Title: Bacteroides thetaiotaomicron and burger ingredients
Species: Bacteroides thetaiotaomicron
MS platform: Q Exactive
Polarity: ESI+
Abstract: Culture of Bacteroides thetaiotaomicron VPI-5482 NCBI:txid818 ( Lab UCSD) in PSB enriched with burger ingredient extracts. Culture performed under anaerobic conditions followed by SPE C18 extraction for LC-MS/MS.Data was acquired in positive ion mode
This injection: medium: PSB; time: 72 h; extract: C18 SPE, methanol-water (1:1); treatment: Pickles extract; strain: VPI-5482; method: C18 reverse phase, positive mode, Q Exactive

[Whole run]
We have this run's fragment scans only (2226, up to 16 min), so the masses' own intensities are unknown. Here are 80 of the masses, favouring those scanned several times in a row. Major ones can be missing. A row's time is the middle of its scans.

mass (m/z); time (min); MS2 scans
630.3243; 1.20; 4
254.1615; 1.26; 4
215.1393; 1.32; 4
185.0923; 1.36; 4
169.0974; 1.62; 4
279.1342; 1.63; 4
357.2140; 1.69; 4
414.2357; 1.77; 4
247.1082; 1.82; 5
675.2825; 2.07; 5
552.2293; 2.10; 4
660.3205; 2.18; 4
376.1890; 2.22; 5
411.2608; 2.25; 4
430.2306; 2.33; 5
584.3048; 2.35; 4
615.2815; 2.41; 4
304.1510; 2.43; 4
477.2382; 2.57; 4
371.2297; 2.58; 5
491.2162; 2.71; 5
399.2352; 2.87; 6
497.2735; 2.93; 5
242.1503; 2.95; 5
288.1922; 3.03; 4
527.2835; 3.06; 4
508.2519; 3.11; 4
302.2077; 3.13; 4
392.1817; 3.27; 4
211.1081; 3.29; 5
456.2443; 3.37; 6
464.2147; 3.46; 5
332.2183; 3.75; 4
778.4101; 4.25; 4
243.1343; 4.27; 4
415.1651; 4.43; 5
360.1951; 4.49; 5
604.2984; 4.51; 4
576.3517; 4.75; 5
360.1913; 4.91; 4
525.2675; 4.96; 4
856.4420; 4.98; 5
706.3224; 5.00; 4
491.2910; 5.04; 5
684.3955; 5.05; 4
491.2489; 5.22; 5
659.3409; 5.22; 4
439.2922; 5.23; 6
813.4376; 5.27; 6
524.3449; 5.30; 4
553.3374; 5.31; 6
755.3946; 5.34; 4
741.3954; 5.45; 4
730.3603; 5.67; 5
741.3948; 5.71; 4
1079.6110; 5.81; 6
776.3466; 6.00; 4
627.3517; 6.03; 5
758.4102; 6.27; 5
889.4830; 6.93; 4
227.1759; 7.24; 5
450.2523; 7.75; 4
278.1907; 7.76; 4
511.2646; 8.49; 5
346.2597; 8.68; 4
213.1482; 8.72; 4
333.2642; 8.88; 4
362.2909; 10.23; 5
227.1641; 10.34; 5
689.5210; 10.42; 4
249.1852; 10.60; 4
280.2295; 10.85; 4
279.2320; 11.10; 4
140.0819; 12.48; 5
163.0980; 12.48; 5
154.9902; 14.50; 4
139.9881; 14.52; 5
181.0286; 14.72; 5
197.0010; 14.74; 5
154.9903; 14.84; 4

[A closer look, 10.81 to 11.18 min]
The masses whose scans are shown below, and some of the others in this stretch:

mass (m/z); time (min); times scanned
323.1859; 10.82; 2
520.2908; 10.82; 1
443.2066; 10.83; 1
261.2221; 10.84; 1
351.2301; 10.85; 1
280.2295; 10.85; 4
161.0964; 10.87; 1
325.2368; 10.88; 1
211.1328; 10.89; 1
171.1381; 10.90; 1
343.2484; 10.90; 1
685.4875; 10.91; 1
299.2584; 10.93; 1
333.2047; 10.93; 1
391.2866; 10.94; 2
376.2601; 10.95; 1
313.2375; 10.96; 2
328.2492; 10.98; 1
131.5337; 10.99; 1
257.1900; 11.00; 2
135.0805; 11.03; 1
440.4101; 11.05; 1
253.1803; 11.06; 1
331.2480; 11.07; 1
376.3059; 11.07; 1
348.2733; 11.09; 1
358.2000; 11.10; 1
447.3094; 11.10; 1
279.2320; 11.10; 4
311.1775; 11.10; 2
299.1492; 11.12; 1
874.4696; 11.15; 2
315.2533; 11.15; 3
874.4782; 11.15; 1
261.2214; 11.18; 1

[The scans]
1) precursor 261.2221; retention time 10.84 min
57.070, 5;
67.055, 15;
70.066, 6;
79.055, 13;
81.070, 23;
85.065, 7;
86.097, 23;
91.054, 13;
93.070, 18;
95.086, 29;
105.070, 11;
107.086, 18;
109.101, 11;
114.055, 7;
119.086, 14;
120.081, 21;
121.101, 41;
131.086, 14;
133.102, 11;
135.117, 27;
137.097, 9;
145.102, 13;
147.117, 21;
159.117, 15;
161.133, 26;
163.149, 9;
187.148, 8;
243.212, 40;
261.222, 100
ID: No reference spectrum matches. Formula: undetermined. Losses from the precursor: H2O to 243.212. Fragments with one fitting formula: 161.133 C12H17+, 135.117 C10H15+, 121.101 C9H13+, 95.086 C7H11+, 81.070 C6H9+.

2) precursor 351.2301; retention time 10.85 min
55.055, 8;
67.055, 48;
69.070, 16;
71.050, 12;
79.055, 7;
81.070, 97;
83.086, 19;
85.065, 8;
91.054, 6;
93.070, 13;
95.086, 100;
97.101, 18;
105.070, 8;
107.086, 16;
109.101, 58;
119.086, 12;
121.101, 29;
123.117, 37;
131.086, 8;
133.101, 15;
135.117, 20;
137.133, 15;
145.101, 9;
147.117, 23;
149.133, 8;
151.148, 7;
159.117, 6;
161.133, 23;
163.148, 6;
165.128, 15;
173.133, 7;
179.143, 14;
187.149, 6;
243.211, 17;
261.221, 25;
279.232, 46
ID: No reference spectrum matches. Candidate ion formulas, none certain: C17H36O5P+ 0.09. Fragments with one fitting formula: 123.117 C9H15+, 109.101 C8H13+, 95.086 C7H11+, 81.070 C6H9+, 67.055 C5H7+.

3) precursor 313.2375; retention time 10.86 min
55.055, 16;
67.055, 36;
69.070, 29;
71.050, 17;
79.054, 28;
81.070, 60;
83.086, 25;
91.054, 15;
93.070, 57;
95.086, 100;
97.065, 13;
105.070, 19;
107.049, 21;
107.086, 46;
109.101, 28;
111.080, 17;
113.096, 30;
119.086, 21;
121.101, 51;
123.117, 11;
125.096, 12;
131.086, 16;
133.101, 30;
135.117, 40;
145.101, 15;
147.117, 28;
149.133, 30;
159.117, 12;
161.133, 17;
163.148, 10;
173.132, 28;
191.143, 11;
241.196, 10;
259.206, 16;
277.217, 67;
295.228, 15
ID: Peaks explained: 277.217 C18H29O2+, 95.086 C7H11+, 81.070 C6H9+. A weak lead: FA 18:1;O3, C18H34O5, [M+H-H2O]+. (p = 0.51)

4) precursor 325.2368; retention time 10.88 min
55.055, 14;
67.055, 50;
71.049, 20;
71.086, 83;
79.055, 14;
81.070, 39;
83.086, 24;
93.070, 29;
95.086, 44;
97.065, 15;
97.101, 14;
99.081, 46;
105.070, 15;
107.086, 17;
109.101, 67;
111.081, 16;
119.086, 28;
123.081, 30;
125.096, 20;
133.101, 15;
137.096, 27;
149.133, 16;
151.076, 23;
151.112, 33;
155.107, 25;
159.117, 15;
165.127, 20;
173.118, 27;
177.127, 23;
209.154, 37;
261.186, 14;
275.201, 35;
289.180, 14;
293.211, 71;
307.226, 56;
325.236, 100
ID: Assigned product ions: 307.226 C19H31O3+, 293.211 C18H29O3+, 109.101 C8H13+, 71.086 C5H11+. A weak lead: FA 18:3;O2 methyl ester, C19H32O4, [M+H]+. (p = 0.51)

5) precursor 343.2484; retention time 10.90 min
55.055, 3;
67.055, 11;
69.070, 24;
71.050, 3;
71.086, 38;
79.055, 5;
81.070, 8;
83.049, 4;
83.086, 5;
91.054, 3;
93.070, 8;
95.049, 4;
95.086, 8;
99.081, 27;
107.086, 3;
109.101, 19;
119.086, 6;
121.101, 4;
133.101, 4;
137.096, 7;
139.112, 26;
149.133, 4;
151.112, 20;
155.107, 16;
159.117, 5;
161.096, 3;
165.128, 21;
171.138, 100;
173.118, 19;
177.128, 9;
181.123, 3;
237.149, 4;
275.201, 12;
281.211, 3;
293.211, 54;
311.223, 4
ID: Peaks explained: 293.211 C18H29O3+, 171.138 C10H19O2+, 99.081 C6H11O+, 71.086 C5H11+. A weak lead: FA 18:2;O3 methyl ester, C19H34O5, [M+H]+. (p = 0.59)

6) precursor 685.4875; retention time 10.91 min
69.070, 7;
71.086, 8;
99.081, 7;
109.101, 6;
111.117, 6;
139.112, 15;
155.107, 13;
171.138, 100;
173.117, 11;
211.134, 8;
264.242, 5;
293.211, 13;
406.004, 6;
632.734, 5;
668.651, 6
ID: Comes out with scan 5, and the two masses fit one molecule, C19H34O5, as [M+H]+ there and [2M+H]+ here. That would make the ion C38H69O10+.

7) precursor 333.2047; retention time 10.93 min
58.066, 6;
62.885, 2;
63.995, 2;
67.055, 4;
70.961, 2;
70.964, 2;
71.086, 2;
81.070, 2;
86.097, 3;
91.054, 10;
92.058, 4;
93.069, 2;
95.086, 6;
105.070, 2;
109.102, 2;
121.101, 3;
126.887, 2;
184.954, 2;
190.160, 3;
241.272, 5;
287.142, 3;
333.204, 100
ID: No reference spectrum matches. Formula: undetermined. Fragments with one fitting formula: 121.101 C9H13+, 95.086 C7H11+, 91.054 C7H7+, 67.055 C5H7+, 58.066 C3H8N+. Commonly read as 91.054 (benzyl or tropylium), though other structures fit.

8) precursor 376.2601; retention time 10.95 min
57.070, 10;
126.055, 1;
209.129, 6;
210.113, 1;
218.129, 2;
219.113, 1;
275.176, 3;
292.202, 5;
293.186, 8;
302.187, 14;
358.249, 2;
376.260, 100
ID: Fragment formulas: 302.187 C17H24N3O2+, 293.186 C16H25N2O3+, 57.070 C4H9+. [M+H]+ of C21H33N3O3, probably CC(C)(C)C(=O)Nc1cc(NC(=O)C(C)(C)C)cc(NC(=O)C(C)(C)C)c1. (p = 0.74). Class: Benzene and substituted derivatives.
Structure candidates for C21H33N3O3 [M+H]+, most likely first:
  CC(C)(C)C(=O)Nc1cc(NC(=O)C(C)(C)C)cc(NC(=O)C(C)(C)C)c1: 74%
  other: 26%

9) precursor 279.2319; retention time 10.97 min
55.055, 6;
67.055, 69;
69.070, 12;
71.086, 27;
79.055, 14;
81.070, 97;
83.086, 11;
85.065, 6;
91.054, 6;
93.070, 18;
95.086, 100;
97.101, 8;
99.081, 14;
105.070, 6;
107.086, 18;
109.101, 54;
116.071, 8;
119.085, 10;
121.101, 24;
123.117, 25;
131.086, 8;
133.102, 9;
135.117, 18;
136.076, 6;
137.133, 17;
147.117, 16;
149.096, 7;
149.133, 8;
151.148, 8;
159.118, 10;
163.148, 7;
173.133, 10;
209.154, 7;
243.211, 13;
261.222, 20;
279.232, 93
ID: Assigned ions: 95.086 C7H11+, 81.070 C6H9+. Composition C18H31O2+; not identified further. (p = 1.00) Class: Fatty Acyls.

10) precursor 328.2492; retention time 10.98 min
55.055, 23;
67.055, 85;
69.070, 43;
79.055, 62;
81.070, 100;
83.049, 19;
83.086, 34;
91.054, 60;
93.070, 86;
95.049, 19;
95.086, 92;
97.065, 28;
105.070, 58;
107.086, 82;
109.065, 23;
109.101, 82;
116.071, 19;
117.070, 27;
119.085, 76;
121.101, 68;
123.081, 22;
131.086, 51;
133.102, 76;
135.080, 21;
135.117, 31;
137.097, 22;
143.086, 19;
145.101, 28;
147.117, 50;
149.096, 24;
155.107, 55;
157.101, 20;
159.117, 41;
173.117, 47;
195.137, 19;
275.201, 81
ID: C18H34NO4+; most likely C18H30O4 as [M+NH4]+. No structure assigned. (p = 0.87)

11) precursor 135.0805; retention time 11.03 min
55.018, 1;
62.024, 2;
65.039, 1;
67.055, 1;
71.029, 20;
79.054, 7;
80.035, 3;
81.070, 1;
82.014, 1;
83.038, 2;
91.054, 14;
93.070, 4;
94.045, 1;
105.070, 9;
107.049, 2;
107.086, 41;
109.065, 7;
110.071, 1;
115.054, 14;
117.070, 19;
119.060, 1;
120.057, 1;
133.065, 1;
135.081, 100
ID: Fragment formulas: 117.070 C9H9+, 107.086 C8H11+, 91.054 C7H7+. Composition C9H11O+; not identified further. (p = 1.00)

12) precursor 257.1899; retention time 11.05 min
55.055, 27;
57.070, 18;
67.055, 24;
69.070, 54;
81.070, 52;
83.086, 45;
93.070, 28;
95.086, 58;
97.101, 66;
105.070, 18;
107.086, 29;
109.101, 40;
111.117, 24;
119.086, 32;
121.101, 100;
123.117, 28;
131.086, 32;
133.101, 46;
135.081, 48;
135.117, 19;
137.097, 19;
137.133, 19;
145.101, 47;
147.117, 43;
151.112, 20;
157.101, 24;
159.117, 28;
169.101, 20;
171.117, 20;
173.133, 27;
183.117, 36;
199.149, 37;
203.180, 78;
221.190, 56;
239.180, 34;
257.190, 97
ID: Fragment formulas: 203.180 C15H23+, 121.101 C9H13+, 97.101 C7H13+, 95.086 C7H11+, 81.070 C6H9+, 69.070 C5H9+. Composition C18H25O+; not identified further. (p = 0.95)

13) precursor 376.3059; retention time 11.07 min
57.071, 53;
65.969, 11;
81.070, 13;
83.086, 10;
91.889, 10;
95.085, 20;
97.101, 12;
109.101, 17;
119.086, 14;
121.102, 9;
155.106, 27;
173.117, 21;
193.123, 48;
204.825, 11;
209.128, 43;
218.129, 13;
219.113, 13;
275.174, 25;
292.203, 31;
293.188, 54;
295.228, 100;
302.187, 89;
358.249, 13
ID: Tentative composition C20H42NO5+. This spectrum alone may not be enough to confirm it. (p = 0.60)

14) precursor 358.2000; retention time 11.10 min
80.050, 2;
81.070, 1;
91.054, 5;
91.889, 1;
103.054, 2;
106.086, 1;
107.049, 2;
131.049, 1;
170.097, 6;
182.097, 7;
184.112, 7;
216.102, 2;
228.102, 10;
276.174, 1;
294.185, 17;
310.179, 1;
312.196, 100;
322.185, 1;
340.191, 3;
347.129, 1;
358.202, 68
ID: Fragment formulas: 312.196 C20H26NO2+, 294.185 C20H24NO+, 228.102 C14H14NO2+. Tentative composition C21H28NO4+. (p = 0.89)

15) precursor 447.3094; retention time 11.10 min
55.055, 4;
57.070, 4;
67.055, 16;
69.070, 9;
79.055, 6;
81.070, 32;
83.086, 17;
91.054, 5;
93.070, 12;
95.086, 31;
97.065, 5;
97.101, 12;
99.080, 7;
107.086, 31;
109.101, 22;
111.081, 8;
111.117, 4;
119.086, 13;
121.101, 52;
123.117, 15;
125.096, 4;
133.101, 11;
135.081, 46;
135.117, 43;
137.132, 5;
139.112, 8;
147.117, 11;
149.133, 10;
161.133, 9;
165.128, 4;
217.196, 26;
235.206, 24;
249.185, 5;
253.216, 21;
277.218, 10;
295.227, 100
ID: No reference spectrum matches. Candidate ion formulas, none certain: C27H43O5+ 0.45. Fragments with one fitting formula: 135.117 C10H15+, 135.081 C9H11O+, 121.101 C9H13+, 95.086 C7H11+, 81.070 C6H9+.

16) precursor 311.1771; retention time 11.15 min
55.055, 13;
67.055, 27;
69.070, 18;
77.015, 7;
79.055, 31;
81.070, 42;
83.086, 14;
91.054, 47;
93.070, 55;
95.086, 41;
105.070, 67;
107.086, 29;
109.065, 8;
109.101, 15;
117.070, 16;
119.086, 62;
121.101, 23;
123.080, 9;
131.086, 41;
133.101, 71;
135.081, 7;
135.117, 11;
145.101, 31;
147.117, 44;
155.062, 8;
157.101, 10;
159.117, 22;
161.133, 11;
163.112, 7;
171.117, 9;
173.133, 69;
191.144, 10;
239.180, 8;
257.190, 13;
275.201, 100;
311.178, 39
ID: Fragment formulas: 275.201 C18H27O2+, 133.101 C10H13+. Tentative composition C18H28ClO2+. (p = 0.50)

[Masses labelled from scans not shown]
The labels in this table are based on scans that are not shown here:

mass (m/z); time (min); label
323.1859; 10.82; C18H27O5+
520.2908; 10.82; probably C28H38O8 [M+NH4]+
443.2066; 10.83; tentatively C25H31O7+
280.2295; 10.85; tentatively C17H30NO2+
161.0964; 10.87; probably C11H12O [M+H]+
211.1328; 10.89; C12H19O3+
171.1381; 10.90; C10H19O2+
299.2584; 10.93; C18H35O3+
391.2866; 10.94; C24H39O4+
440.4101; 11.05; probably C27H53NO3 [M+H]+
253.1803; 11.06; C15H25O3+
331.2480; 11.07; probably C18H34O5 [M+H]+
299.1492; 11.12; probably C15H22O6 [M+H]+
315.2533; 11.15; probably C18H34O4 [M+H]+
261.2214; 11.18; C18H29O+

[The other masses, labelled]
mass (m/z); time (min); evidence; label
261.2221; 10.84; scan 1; unknown
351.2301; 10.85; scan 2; unknown
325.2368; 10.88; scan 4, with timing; tentatively FA 18:3;O2 methyl ester, C19H32O4 [M+H]+, though it may just be [M+H-H2O]+ of the molecule that gives 343.2484 (tentatively FA 18:2;O3 methyl ester)
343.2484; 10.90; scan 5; tentatively FA 18:2;O3 methyl ester, C19H34O5 [M+H]+
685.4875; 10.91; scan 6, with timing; probably [2M+H]+ of the molecule that gives 343.2484 (tentatively FA 18:2;O3 methyl ester)
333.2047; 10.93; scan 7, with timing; probably [M+Na]+ of the molecule that gives 328.2492 (C18H30O4)
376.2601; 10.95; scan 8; likely CC(C)(C)C(=O)Nc1cc(NC(=O)C(C)(C)C)cc(NC(=O)C(C)(C)C)c1, C21H33N3O3 [M+H]+, usually a lab contaminant
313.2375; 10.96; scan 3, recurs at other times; tentatively FA 18:1;O3, C18H34O5 [M+H-H2O]+ (perhaps background, or a peak's tail)
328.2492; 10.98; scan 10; probably C18H30O4 [M+NH4]+
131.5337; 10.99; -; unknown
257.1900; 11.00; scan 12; C18H25O+
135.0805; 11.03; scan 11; C9H11O+
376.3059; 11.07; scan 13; tentatively C20H42NO5+
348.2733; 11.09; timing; probably [M+NH4]+ of the molecule that gives 331.2480 (C18H34O5)
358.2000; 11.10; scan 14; tentatively C21H28NO4+
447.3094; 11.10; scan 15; unknown
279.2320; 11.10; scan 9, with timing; probably [M+H-2H2O]+ of the molecule that gives 315.2533 (C18H34O4)
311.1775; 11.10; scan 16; tentatively C18H28ClO2+
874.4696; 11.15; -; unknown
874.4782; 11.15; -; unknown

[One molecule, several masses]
- At 10.90 min, 2 masses probably come from one molecule, tentatively FA 18:2;O3 methyl ester (C19H34O5): 343.2484 [M+H]+ and 685.4875 [2M+H]+.
- At 10.98 min, 2 masses probably come from one molecule, C18H30O4: 328.2492 [M+NH4]+ and 333.2047 [M+Na]+.
- At 11.07 min, 2 masses probably come from one molecule, C18H34O5: 331.2480 [M+H]+ and 348.2733 [M+NH4]+.
- At 11.15 min, 2 masses probably come from one molecule, C18H34O4: 315.2533 [M+H]+ and 279.2320 [M+H-2H2O]+.